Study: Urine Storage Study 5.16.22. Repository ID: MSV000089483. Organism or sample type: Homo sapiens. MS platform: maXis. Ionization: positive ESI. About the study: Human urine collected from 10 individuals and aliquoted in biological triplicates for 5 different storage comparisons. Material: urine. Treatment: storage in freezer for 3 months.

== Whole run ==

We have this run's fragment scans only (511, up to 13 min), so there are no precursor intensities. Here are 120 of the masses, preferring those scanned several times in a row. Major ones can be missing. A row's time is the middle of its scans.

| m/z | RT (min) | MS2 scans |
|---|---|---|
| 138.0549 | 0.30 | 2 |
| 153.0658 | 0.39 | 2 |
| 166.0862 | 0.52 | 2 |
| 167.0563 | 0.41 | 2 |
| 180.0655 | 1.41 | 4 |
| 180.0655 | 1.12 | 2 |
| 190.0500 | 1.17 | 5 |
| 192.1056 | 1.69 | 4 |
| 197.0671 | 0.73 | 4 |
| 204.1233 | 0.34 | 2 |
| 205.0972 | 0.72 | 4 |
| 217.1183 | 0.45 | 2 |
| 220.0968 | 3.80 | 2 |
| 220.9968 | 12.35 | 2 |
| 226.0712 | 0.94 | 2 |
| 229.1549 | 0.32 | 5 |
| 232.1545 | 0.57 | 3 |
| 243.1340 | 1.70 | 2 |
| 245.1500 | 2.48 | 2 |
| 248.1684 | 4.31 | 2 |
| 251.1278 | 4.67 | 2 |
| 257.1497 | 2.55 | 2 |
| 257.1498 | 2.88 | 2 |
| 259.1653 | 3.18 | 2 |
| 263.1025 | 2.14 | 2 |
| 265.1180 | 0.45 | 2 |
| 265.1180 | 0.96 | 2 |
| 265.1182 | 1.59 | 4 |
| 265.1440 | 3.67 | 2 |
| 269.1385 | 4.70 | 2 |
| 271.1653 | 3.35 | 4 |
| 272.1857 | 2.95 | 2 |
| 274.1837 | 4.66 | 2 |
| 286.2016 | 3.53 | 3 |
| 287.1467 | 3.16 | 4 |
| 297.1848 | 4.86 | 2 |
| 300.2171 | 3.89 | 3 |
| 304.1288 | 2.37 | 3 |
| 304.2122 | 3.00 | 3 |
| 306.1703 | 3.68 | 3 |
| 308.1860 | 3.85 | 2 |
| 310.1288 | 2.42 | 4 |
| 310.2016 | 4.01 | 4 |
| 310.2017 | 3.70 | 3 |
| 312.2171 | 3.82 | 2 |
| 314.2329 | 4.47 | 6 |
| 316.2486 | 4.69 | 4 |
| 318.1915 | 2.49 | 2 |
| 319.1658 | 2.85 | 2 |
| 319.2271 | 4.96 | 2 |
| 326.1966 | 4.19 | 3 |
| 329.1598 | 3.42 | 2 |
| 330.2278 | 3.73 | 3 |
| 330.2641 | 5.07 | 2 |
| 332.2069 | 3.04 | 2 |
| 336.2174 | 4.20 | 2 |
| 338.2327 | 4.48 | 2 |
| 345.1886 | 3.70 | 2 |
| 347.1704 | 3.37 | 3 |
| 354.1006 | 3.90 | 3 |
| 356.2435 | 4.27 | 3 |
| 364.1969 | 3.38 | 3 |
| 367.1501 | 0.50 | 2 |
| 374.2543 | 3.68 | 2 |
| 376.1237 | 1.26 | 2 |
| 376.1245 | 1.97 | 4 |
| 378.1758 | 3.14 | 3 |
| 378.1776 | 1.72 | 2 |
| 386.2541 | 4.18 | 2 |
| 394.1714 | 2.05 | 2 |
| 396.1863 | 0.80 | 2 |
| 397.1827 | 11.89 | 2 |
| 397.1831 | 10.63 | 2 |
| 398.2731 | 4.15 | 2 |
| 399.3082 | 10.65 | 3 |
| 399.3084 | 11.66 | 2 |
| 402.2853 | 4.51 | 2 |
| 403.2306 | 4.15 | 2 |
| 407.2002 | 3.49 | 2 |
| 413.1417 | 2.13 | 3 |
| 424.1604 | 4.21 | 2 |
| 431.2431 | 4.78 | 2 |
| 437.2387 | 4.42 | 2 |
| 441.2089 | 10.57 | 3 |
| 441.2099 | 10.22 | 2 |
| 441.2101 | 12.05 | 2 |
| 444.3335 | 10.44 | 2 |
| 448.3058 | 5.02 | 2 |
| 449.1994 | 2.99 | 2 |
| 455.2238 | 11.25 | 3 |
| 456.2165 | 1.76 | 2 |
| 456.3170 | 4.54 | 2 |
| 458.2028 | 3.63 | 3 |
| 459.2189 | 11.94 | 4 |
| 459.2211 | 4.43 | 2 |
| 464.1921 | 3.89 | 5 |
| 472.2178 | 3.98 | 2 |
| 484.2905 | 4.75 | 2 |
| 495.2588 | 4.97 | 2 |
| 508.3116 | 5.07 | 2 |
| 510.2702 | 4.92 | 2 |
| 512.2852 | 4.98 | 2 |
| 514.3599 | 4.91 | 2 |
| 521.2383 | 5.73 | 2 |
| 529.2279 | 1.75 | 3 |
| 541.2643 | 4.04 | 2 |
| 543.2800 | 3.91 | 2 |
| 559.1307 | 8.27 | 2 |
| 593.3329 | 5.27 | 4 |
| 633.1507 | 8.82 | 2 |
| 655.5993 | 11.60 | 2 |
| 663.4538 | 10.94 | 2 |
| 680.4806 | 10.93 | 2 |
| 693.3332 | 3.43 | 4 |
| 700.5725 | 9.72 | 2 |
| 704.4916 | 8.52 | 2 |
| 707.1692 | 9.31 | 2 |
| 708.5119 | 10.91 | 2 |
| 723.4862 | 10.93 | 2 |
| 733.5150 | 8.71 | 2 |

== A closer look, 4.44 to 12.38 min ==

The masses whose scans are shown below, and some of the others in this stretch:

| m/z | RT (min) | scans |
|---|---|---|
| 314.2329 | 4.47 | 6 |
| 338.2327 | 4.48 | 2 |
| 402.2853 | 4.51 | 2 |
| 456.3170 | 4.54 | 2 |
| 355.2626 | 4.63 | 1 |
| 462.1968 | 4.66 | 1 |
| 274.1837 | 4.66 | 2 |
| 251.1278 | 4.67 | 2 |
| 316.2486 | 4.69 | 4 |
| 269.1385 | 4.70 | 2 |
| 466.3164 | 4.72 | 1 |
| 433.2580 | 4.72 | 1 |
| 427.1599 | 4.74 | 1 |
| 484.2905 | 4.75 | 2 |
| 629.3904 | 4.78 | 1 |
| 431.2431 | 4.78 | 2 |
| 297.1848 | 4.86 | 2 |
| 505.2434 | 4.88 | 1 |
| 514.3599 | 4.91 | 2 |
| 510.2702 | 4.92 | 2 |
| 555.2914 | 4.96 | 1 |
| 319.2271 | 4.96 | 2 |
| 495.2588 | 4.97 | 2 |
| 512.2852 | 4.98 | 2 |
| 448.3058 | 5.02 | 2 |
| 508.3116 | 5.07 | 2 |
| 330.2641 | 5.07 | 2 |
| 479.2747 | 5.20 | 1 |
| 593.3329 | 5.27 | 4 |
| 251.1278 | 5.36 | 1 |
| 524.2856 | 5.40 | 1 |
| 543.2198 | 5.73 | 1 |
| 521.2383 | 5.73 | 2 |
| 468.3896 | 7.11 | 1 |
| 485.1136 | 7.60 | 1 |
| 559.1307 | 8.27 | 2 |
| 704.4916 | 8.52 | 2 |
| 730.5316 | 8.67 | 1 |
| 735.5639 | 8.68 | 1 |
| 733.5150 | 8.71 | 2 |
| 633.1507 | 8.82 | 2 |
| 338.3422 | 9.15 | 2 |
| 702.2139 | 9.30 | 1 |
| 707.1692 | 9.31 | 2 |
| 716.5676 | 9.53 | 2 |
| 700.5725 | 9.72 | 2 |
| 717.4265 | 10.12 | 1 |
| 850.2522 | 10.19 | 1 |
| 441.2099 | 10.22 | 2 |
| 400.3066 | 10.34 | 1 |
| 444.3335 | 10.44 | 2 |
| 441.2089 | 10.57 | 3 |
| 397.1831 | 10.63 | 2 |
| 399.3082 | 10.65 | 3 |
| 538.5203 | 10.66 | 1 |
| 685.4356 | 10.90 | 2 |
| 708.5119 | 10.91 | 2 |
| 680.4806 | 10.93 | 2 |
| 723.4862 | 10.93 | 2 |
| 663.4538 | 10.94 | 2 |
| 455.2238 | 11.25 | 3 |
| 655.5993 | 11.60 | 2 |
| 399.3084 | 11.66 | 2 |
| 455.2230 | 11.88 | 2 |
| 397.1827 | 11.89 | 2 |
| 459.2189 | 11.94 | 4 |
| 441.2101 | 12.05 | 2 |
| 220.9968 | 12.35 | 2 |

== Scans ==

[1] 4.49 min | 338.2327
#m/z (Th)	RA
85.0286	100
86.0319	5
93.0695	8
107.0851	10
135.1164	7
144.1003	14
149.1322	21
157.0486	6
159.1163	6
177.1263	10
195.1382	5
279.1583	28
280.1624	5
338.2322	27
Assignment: The ion is C19H32NO4+. Likely class: Fatty Acyls.
Assigned peaks:
  85.0286 C4H5O2+
  93.0695 C7H9+
  107.0851 C8H11+
  135.1164 C10H15+
  149.1322 C11H17+ loss of C8H15NO4
  157.0486 C7H9O4+ loss of C12H23N
  159.1163 C12H15+ loss of C7H17NO4
  195.1382 C12H19O2+ loss of C7H13NO2
  279.1583 C16H23O4+ loss of C3H9N
  338.2322 precursor

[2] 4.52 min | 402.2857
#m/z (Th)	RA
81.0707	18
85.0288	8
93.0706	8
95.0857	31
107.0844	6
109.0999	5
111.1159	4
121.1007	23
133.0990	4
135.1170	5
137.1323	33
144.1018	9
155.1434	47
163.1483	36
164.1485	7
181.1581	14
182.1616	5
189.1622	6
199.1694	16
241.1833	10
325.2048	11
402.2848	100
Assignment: Likely formula C21H39NO6 ([M+H]+, ion C21H40NO6+).
Assigned peaks:
  81.0707 C6H9+
  85.0288 C4H5O2+
  93.0706 C7H9+
  95.0857 C7H11+
  111.1159 C8H15+
  121.1007 C9H13+
  135.1170 C10H15+
  137.1323 C10H17+
  144.1018 C7H14NO2+
  155.1434 C10H19O+
  163.1483 C12H19+
  181.1581 C12H21O+
  199.1694 C12H23O2+
  402.2848 precursor

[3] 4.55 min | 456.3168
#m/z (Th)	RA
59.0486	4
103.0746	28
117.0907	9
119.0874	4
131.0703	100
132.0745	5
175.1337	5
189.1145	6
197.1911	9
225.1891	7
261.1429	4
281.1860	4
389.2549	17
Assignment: Likely formula C21H42O9 ([M+NH4]+, ion C21H46NO9+).
Assigned peaks:
  59.0486 C3H7O+
  103.0746 C5H11O2+
  117.0907 C6H13O2+
  131.0703 C6H11O3+
  175.1337 C9H19O3+

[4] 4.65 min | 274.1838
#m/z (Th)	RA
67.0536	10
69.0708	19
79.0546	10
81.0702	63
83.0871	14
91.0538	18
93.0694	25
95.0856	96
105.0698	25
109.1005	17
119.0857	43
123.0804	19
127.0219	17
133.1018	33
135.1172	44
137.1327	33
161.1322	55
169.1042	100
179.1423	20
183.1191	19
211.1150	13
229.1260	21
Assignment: Ion formula probably C14H28NO2S+.
Assigned peaks:
  67.0536 C5H7+
  69.0708 C5H9+
  79.0546 C6H7+
  81.0702 C6H9+ loss of C8H19NO2S
  91.0538 C7H7+
  93.0694 C7H9+
  95.0856 C7H11+ loss of C7H17NO2S
  105.0698 C8H9+
  109.1005 C8H13+ loss of C6H15NO2S
  119.0857 C9H11+
  123.0804 C8H11O+
  127.0219 C6H7OS+
  133.1018 C10H13+
  135.1172 C10H15+
  137.1327 C10H17+ loss of C4H11NO2S
  161.1322 C12H17+
  169.1042 C10H17S+ loss of C4H11NO2
  179.1423 C12H19O+
  211.1150 C12H19OS+
  229.1260 C12H21O2S+ loss of C2H7N

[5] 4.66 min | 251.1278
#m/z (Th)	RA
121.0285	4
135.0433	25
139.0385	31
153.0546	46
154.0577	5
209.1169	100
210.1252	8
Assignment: Likely formula C14H18O4 ([M+H]+, ion C14H19O4+).
Assigned peaks:
  121.0285 C7H5O2+ loss of C7H14O2
  135.0433 C8H7O2+ loss of C6H12O2
  139.0385 C7H7O3+ loss of C7H12O
  153.0546 C8H9O3+ loss of C6H10O
  209.1169 C12H17O3+ loss of C2H2O

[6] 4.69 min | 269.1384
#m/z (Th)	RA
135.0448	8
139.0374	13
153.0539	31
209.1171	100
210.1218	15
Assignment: [M+H]+ of C14H20O5; best candidate, uncertain: CCCCCc1oc(CCC(=O)O)c(C(=O)O)c1C.
Structure candidates for C14H20O5 [M+H]+, most likely first:
  CCCCCc1oc(CCC(=O)O)c(C(=O)O)c1C 53%
  other 47%
Assigned peaks:
  135.0448 C8H7O2+ loss of C6H14O3
  153.0539 C8H9O3+ loss of C6H12O2
  209.1171 C12H17O3+ loss of C2H4O2

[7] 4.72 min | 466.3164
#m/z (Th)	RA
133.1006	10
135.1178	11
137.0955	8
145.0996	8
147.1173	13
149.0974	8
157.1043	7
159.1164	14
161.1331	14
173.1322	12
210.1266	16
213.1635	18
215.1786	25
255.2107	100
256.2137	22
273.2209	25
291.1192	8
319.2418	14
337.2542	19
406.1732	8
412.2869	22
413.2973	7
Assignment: Ion formula probably C26H44NO6+. This ion alone may not settle the call.
Assigned peaks:
  133.1006 C10H13+
  137.0955 C9H13O+
  147.1173 C11H15+
  159.1164 C12H15+
  161.1331 C12H17+
  173.1322 C13H17+
  213.1635 C16H21+
  215.1786 C16H23+
  255.2107 C19H27+
  273.2209 C19H29O+ loss of C7H15NO5
  319.2418 C24H31+

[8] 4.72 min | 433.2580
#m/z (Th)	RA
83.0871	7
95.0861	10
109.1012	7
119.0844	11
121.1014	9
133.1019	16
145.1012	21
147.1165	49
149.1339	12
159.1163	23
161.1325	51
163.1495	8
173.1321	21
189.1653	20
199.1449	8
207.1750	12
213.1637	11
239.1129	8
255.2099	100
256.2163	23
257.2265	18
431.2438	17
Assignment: Ion formula probably C25H37O6+. The call may need more than this one scan.
Structure candidates for C25H36O6 [M+H]+, most likely first:
  Oleandrigenin, CC(=O)OC1CC2(O)C3CCC4CC(O)CCC4(C)C3CCC2(C)C1C1=CC(=O)OC1 12%
  other 88%
Assigned peaks:
  95.0861 C7H11+
  109.1012 C8H13+
  121.1014 C9H13+
  133.1019 C10H13+
  145.1012 C11H13+
  147.1165 C11H15+
  159.1163 C12H15+
  161.1325 C12H17+
  173.1321 C13H17+
  207.1750 C14H23O+
  213.1637 C16H21+
  255.2099 C19H27+ loss of C6H10O6
  257.2265 C19H29+ loss of C6H8O6

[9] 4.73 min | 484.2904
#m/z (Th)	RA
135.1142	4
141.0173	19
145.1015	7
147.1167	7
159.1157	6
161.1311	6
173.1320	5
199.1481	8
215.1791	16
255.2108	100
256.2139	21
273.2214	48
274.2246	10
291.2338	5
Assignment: [M+NH4]+ of C25H38O8; probably Androsterone glucuronide, CC12CCC3C(CCC4CC(OC5OC(C(=O)O)C(O)C(O)C5O)CCC43C)C1CCC2=O or a near isomer.
Assigned peaks:
  141.0173 C6H5O4+
  145.1015 C11H13+
  147.1167 C11H15+
  173.1320 C13H17+
  199.1481 C15H19+
  215.1791 C16H23+
  255.2108 C19H27+
  273.2214 C19H29O+

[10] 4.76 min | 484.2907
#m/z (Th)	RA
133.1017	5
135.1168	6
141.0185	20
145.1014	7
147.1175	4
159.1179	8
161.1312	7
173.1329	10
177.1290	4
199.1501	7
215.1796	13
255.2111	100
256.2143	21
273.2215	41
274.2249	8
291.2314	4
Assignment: [M+NH4]+ of C25H38O8; probably Androsterone glucuronide, CC12CCC3C(CCC4CC(OC5OC(C(=O)O)C(O)C(O)C5O)CCC43C)C1CCC2=O or a near isomer. Likely class: Steroids and steroid derivatives.
Assigned peaks:
  133.1017 C10H13+
  135.1168 C10H15+
  141.0185 C6H5O4+
  145.1014 C11H13+
  147.1175 C11H15+
  173.1329 C13H17+
  215.1796 C16H23+
  255.2111 C19H27+
  273.2215 C19H29O+
  291.2314 C19H31O2+ loss of C6H11NO6

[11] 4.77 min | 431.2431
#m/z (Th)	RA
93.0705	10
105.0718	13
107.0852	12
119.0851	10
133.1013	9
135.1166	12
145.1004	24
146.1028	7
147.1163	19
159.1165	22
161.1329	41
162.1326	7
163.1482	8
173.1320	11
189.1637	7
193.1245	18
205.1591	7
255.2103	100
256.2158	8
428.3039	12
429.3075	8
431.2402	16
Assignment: Comes out with scan 9, and together they fit one molecule, C25H38O8, as [M+NH4]+ there and [M+H-2H2O]+ here. [M+H-2H2O]+ of C25H38O8; probably Androsterone glucuronide, CC12CCC3C(CCC4CC(OC5OC(C(=O)O)C(O)C(O)C5O)CCC43C)C1CCC2=O or a near isomer.
Assigned peaks:
  93.0705 C7H9+
  107.0852 C8H11+
  119.0851 C9H11+
  133.1013 C10H13+
  135.1166 C10H15+
  145.1004 C11H13+
  147.1163 C11H15+
  159.1165 C12H15+
  161.1329 C12H17+
  163.1482 C12H19+
  173.1320 C13H17+
  189.1637 C14H21+
  205.1591 C14H21O+
  255.2103 C19H27+ loss of C6H8O6
  431.2402 precursor

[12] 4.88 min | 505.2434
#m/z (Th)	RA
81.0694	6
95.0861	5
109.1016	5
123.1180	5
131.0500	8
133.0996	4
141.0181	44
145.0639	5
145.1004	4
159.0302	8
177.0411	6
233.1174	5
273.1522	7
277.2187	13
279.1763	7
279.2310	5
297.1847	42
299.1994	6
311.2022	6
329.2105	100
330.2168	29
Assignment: The ion is C27H37O9+.
Assigned peaks:
  81.0694 C6H9+
  95.0861 C7H11+
  109.1016 C8H13+
  131.0500 C9H7O+
  141.0181 C6H5O4+
  145.0639 C10H9O+
  145.1004 C11H13+
  233.1174 C14H17O3+
  279.2310 C18H31O2+
  297.1847 C20H25O2+
  299.1994 C20H27O2+
  329.2105 C21H29O3+ loss of C6H8O6

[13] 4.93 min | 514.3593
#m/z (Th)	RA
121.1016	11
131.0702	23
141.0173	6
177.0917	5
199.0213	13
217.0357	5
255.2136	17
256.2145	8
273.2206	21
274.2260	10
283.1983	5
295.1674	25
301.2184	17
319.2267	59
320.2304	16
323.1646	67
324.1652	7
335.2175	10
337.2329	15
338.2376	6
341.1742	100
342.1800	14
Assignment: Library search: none. No confident formula. Fragments with one fitting formula: 131.0702 C6H11O3+, 121.1016 C9H13+.

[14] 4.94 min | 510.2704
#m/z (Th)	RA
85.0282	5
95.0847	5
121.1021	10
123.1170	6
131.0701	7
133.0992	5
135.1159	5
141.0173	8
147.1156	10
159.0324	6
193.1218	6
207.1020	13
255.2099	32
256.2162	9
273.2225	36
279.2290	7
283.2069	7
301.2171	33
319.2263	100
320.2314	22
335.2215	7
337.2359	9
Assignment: Ion formula probably C26H40NO9+. This scan alone may not settle the call.
Assigned peaks:
  85.0282 C4H5O2+
  95.0847 C7H11+
  121.1021 C9H13+
  123.1170 C9H15+
  131.0701 C6H11O3+
  135.1159 C10H15+
  141.0173 C6H5O4+
  193.1218 C12H17O2+
  207.1020 C12H15O3+
  255.2099 C19H27+
  301.2171 C20H29O2+
  319.2263 C20H31O3+ loss of C6H9NO6
  335.2215 C20H31O4+ loss of C6H9NO5

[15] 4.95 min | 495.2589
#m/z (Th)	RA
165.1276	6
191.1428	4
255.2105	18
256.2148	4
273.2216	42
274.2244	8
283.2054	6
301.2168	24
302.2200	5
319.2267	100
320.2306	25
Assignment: Ion formula probably C26H39O9+.
Structure candidates for C26H38O9 [M+H]+, most likely first:
  CC12CCC3C(CCC4C(C)(C(=O)OC5OC(C(=O)O)C(O)C(O)C5O)CCCC34C)(CC1=O)C2 (in silico) 11%
  other 89%
Assigned peaks:
  165.1276 C11H17O+
  191.1428 C13H19O+
  255.2105 C19H27+
  273.2216 C19H29O+
  283.2054 C20H27O+
  301.2168 C20H29O2+ loss of C6H10O7
  319.2267 C20H31O3+ loss of C6H8O6

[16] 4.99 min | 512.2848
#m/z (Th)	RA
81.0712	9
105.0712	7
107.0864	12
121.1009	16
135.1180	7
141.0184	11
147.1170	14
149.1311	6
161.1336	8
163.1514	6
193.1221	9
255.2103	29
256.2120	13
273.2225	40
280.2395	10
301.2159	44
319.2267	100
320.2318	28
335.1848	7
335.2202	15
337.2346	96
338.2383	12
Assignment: Likely formula C26H38O9 ([M+NH4]+, ion C26H42NO9+). This scan alone may not settle the call.
Assigned peaks:
  107.0864 C8H11+
  121.1009 C9H13+
  141.0184 C6H5O4+
  147.1170 C11H15+
  193.1221 C12H17O2+
  255.2103 C19H27+
  301.2159 C20H29O2+
  319.2267 C20H31O3+ loss of C6H11NO6
  335.1848 C19H27O5+ loss of C7H15NO4

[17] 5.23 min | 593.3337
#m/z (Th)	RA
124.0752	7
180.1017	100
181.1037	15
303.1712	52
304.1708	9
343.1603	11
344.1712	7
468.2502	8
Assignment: [M+H]+ of C33H44N4O6; best candidate, uncertain: Urobilinogen, CCC1=C(C)C(Cc2[nH]c(Cc3[nH]c(CC4NC(=O)C(C)=C4CC)c(C)c3CCC(=O)O)c(CCC(=O)O)c2C)NC1=O.
Structure candidates for C33H44N4O6 [M+H]+, most likely first:
  Urobilinogen, CCC1=C(C)C(Cc2[nH]c(Cc3[nH]c(CC4NC(=O)C(C)=C4CC)c(C)c3CCC(=O)O)c(CCC(=O)O)c2C)NC1=O 69%
  CCC1=C(C)C(Cc2[nH]c(Cc3[nH]c(CC4NC(=O)C(CC)=C4C)c(C)c3CCC(=O)O)c(CCC(=O)O)c2C)NC1=O 6%
  other 25%
Assigned peaks:
  124.0752 C7H10NO+
  180.1017 C10H14NO2+
  303.1712 C17H23N2O3+
  343.1603 C14H23N4O6+
  468.2502 C26H34N3O5+ loss of C7H11NO

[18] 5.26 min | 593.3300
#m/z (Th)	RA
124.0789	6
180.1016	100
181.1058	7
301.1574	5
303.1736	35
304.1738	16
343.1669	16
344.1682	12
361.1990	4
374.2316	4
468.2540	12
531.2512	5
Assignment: Ion formula probably C27H54KO11+. This ion alone may not settle the call. Some main peaks are unassigned, so the spectrum may be mixed.

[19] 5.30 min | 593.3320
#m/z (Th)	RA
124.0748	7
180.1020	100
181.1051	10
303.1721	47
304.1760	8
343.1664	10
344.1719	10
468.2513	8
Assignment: [M+H]+ of C33H44N4O6; best candidate, uncertain: Urobilinogen, CCC1=C(C)C(Cc2[nH]c(Cc3[nH]c(CC4NC(=O)C(C)=C4CC)c(C)c3CCC(=O)O)c(CCC(=O)O)c2C)NC1=O.
Structure candidates for C33H44N4O6 [M+H]+, most likely first:
  Urobilinogen, CCC1=C(C)C(Cc2[nH]c(Cc3[nH]c(CC4NC(=O)C(C)=C4CC)c(C)c3CCC(=O)O)c(CCC(=O)O)c2C)NC1=O 69%
  CCC1=C(C)C(Cc2[nH]c(Cc3[nH]c(CC4NC(=O)C(CC)=C4C)c(C)c3CCC(=O)O)c(CCC(=O)O)c2C)NC1=O 6%
  other 25%
Assigned peaks:
  124.0748 C7H10NO+
  180.1020 C10H14NO2+
  303.1721 C20H21N3+•
  343.1664 C19H23N2O4+
  344.1719 C19H24N2O4+•

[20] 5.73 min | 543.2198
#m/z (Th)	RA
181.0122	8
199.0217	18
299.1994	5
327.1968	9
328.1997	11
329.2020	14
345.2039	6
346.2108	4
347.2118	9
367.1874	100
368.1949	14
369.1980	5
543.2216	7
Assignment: Likely formula C27H36O10 ([M+Na]+, ion C27H36NaO10+).
Assigned peaks:
  181.0122 C8H5O5+
  199.0217 C6H8NaO6+
  299.1994 C20H27O2+
  328.1997 C19H29NaO3+•
  345.2039 C19H30NaO4+ loss of C8H6O6
  367.1874 C21H28NaO4+ loss of C6H8O6
  368.1949 C21H29NaO4+•
  543.2216 precursor

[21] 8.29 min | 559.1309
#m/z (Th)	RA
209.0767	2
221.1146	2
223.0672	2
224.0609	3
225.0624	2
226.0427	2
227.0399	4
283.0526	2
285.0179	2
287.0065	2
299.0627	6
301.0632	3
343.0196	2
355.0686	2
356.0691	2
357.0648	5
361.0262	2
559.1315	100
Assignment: Reads as siloxane background ion. This scan alone may not settle the call.

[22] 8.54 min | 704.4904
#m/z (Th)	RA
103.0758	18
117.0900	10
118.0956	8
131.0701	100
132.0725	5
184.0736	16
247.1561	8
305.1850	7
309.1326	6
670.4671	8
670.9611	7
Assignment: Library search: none. No confident formula. Fragments with one fitting formula: 131.0701 C6H11O3+, 103.0758 C5H11O2+.

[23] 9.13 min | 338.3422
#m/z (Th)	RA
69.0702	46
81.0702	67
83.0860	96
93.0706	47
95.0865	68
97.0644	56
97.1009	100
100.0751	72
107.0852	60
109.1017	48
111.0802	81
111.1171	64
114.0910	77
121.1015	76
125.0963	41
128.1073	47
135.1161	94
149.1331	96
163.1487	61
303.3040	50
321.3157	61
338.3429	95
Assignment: Likely formula C22H43NO ([M+H]+, ion C22H44NO+).
Assigned peaks:
  69.0702 C5H9+
  81.0702 C6H9+
  83.0860 C6H11+
  93.0706 C7H9+
  95.0865 C7H11+
  97.0644 C6H9O+
  97.1009 C7H13+
  100.0751 C5H10NO+
  107.0852 C8H11+
  109.1017 C8H13+
  111.0802 C7H11O+
  111.1171 C8H15+
  114.0910 C6H12NO+
  121.1015 C9H13+
  125.0963 C8H13O+
  128.1073 C7H14NO+
  135.1161 C10H15+
  149.1331 C11H17+
  163.1487 C12H19+
  303.3040 C22H39+ loss of H2O + NH3
  321.3157 C22H41O+ loss of NH3
  338.3429 precursor

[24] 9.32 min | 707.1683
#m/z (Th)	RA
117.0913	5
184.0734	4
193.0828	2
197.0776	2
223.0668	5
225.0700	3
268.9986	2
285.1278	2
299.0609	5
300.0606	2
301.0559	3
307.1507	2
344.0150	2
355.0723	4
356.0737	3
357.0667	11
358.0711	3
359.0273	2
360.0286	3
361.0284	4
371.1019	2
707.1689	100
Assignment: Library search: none. No confident formula. Fragments with one fitting formula: 117.0913 C6H13O2+.

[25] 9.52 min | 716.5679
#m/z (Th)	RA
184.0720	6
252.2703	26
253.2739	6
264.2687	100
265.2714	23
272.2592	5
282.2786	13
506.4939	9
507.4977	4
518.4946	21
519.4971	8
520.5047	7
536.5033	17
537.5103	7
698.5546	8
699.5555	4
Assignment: Likely formula C40H77NO9 ([M+H]+, ion C40H78NO9+).
Assigned peaks:
  264.2687 C18H34N+
  272.2592 C16H34NO2+
  282.2786 C18H36NO+
  506.4939 C33H64NO2+
  518.4946 C34H64NO2+ loss of C6H14O7
  536.5033 C34H66NO3+ loss of C6H12O6
  698.5546 C40H76NO8+ loss of H2O

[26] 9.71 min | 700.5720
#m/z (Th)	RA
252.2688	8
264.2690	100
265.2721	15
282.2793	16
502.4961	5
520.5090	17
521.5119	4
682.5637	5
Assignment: Fragments are those of a hexosylceramide. Mass fits HexCer 18:1;O2/16:0, C40H77NO8, as [M+H]+. Double-bond positions are not determined.
Assigned peaks:
  252.2688 C17H34N+
  264.2690 C18H34N+
  282.2793 C18H36NO+
  520.5090 C34H66NO2+ loss of C6H12O6
  682.5637 C40H76NO7+ loss of H2O

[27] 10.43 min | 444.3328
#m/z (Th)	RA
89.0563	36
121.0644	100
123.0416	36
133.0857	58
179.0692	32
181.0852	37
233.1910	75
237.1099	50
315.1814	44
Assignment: [M+NH4]+ of C24H42O6; best candidate, uncertain: CC(C)(C)CC(C)(C)c1ccc(OCCOCCOCCOCCOCCO)cc1.

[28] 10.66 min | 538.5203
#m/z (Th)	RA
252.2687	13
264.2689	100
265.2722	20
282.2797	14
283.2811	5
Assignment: Cer 18:1;O2/16:0, C34H67NO3, [M+H]+; ceramide by its class-specific fragments. Double-bond positions are not determined.
Assigned peaks:
  252.2687 C17H34N+
  264.2689 C18H34N+
  282.2797 C18H36NO+

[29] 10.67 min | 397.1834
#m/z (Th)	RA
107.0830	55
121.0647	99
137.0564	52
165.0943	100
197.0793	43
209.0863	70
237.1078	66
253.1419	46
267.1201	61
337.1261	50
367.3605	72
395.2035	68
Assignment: Likely formula C18H30O8 ([M+Na]+, ion C18H30NaO8+). This scan alone may not settle the call.
Assigned peaks:
  121.0647 C8H9O+
  137.0564 C6H10NaO2+
  197.0793 C8H14NaO4+
  253.1419 C12H22NaO4+ loss of C6H8O4
  267.1201 C12H20NaO5+ loss of C6H10O3
  337.1261 C15H22NaO7+ loss of C3H8O

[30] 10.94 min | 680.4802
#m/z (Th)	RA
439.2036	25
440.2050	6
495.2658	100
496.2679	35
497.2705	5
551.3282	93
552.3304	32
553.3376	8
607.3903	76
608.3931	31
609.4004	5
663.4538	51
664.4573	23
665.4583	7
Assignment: [M+NH4]+ of C42H63O4P, probably Tris(2,4-di-tert-butylphenyl)phosphate, CC(C)(C)c1ccc(OP(=O)(Oc2ccc(C(C)(C)C)cc2C(C)(C)C)Oc2ccc(C(C)(C)C)cc2C(C)(C)C)c(C(C)(C)C)c1.
Structure candidates for C42H63O4P [M+NH4]+, most likely first:
  Tris(2,4-di-tert-butylphenyl)phosphate, CC(C)(C)c1ccc(OP(=O)(Oc2ccc(C(C)(C)C)cc2C(C)(C)C)Oc2ccc(C(C)(C)C)cc2C(C)(C)C)c(C(C)(C)C)c1 80%
  other 20%
Assigned peaks:
  439.2036 C26H32O4P+
  495.2658 C30H40O4P+ loss of C12H27N
  551.3282 C34H48O4P+ loss of C8H19N
  607.3903 C38H56O4P+ loss of C4H11N
  663.4538 C42H64O4P+ loss of NH3

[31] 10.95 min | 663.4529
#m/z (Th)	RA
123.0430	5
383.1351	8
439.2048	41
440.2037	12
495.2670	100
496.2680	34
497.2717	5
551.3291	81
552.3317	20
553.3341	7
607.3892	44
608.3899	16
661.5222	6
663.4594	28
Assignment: Comes out with scan 30, and together they fit one molecule, C42H63O4P, as [M+NH4]+ there and [M+H]+ here. Neutral formula C42H63O4P ([M+H]+); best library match Tris(2,4-di-tert-butylphenyl)phosphate, SMILES CC(C)(C)c1ccc(OP(=O)(Oc2ccc(C(C)(C)C)cc2C(C)(C)C)Oc2ccc(C(C)(C)C)cc2C(C)(C)C)c(C(C)(C)C)c1.
Assigned peaks:
  439.2048 C26H32O4P+
  495.2670 C30H40O4P+ loss of C12H24
  551.3291 C34H48O4P+ loss of C8H16
  607.3892 C38H56O4P+ loss of C4H8
  663.4594 precursor

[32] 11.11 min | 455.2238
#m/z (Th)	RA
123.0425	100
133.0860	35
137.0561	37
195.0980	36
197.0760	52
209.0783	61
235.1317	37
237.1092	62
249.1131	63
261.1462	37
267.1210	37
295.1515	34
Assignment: Ion formula probably C23H31N6O2S+. This scan alone may not settle the call.
Assigned peaks:
  123.0425 C5H5N3O+•
  195.0980 C7H11N6O+
  209.0783 C7H9N6O2+
  235.1317 C12H17N3O2+•
  237.1092 C9H13N6O2+
  261.1462 C12H17N6O+ loss of C11H14OS
  267.1210 C18H19S+ loss of C5H12N6O2

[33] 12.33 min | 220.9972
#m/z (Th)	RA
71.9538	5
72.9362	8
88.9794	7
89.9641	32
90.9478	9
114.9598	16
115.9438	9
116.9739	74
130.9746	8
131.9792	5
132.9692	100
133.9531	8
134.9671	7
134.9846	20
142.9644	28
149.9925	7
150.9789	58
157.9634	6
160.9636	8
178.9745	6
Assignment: Reads as inorganic or metal-containing ion.

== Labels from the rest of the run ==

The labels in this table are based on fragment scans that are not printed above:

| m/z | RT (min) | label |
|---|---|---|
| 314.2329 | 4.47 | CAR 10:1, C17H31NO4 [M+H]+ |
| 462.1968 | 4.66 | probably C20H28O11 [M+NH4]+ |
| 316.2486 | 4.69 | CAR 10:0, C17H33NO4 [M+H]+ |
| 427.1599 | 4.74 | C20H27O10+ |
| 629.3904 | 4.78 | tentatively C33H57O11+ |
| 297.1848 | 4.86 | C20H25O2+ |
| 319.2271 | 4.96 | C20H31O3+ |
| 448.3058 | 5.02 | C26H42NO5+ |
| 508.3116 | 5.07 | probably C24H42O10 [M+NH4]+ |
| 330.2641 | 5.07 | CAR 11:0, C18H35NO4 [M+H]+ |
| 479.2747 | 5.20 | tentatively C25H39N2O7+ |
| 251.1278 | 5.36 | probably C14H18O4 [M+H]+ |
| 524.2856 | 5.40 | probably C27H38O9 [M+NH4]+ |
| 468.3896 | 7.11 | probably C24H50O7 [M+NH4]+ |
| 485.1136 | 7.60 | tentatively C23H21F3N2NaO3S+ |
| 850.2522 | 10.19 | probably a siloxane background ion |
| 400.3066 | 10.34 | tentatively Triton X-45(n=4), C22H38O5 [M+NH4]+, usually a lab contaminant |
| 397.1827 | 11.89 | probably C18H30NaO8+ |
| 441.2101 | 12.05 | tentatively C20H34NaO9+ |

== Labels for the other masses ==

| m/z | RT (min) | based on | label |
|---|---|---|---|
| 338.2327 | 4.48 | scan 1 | C19H32NO4+ |
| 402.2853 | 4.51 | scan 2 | probably C21H39NO6 [M+H]+ |
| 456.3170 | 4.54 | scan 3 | probably C21H42O9 [M+NH4]+ |
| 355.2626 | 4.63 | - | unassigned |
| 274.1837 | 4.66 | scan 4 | tentatively C14H28NO2S+ |
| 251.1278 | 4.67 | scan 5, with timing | probably [M+H-H2O]+ of the molecule that gives 269.1385 (tentatively CCCCCc1oc(CCC(=O)O)c(C(=O)O)c1C) |
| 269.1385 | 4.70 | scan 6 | tentatively CCCCCc1oc(CCC(=O)O)c(C(=O)O)c1C, C14H20O5 [M+H]+ |
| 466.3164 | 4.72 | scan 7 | tentatively C26H44NO6+ |
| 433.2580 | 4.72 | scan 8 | tentatively C25H37O6+ |
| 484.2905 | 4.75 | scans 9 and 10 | likely Androsterone glucuronide or an isomer, C25H38O8 [M+NH4]+ |
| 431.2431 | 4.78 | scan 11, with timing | probably [M+H-2H2O]+ of the molecule that gives 484.2905 (likely Androsterone glucuronide or an isomer) |
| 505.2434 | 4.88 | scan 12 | C27H37O9+ |
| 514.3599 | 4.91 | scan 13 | unassigned |
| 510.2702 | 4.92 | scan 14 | tentatively C26H40NO9+ |
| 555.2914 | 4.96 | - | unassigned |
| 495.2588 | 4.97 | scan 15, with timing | probably [M+H]+ of the molecule that gives 512.2852 (C26H38O9) |
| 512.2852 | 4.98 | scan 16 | probably C26H38O9 [M+NH4]+ |
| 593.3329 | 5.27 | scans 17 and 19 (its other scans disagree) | tentatively Urobilinogen, C33H44N4O6 [M+H]+ |
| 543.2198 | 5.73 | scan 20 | probably C27H36O10 [M+Na]+ |
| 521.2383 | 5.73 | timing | probably [M+H]+ of the molecule that gives 543.2198 (C27H36O10) |
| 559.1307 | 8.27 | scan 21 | probably a siloxane background ion |
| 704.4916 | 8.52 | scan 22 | unassigned |
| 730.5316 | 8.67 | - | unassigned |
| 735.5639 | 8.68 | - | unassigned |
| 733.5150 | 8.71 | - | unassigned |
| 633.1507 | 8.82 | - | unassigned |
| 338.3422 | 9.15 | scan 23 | probably C22H43NO [M+H]+ |
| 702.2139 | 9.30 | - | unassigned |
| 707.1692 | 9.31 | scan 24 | unassigned |
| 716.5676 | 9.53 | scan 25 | probably C40H77NO9 [M+H]+ |
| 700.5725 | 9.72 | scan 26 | HexCer 18:1;O2/16:0, C40H77NO8 [M+H]+ |
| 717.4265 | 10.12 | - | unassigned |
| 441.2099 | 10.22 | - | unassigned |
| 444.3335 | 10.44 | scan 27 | tentatively CC(C)(C)CC(C)(C)c1ccc(OCCOCCOCCOCCOCCO)cc1, C24H42O6 [M+NH4]+, usually a lab contaminant |
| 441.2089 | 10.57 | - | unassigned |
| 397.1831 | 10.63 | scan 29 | probably C18H30O8 [M+Na]+ |
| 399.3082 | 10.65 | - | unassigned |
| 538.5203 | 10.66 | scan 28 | Cer 18:1;O2/16:0, C34H67NO3 [M+H]+ |
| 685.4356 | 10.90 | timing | probably [M+Na]+ of the molecule that gives 663.4538 (putatively Tris(2,4-di-tert-butylphenyl)phosphate), usually a lab contaminant |
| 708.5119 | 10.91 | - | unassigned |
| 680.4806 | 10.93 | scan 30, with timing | probably [M+NH4]+ of the molecule that gives 663.4538 (putatively Tris(2,4-di-tert-butylphenyl)phosphate), usually a lab contaminant |
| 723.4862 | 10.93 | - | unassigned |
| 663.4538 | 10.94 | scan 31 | putatively Tris(2,4-di-tert-butylphenyl)phosphate, C42H63O4P [M+H]+, usually a lab contaminant |
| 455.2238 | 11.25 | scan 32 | tentatively C23H31N6O2S+ |
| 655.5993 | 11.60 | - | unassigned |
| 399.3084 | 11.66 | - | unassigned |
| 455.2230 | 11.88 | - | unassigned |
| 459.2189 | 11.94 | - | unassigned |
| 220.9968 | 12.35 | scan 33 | probably an inorganic or metal-containing ion |

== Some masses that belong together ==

- At 4.70 min, 2 masses probably come from one molecule, tentatively CCCCCc1oc(CCC(=O)O)c(C(=O)O)c1C (C14H20O5): 269.1385 [M+H]+ and 251.1278 [M+H-H2O]+.
- At 4.75 min, 2 masses probably come from one molecule, likely Androsterone glucuronide or an isomer (C25H38O8): 484.2905 [M+NH4]+ and 431.2431 [M+H-2H2O]+.
- At 4.98 min, 2 masses probably come from one molecule, C26H38O9: 512.2852 [M+NH4]+ and 495.2588 [M+H]+.
- At 5.73 min, 2 masses probably come from one molecule, C27H36O10: 543.2198 [M+Na]+ and 521.2383 [M+H]+.
- At 10.94 min, 3 masses probably come from one molecule, putatively Tris(2,4-di-tert-butylphenyl)phosphate (C42H63O4P), usually a lab contaminant: 663.4538 [M+H]+, 685.4356 [M+Na]+ and 680.4806 [M+NH4]+.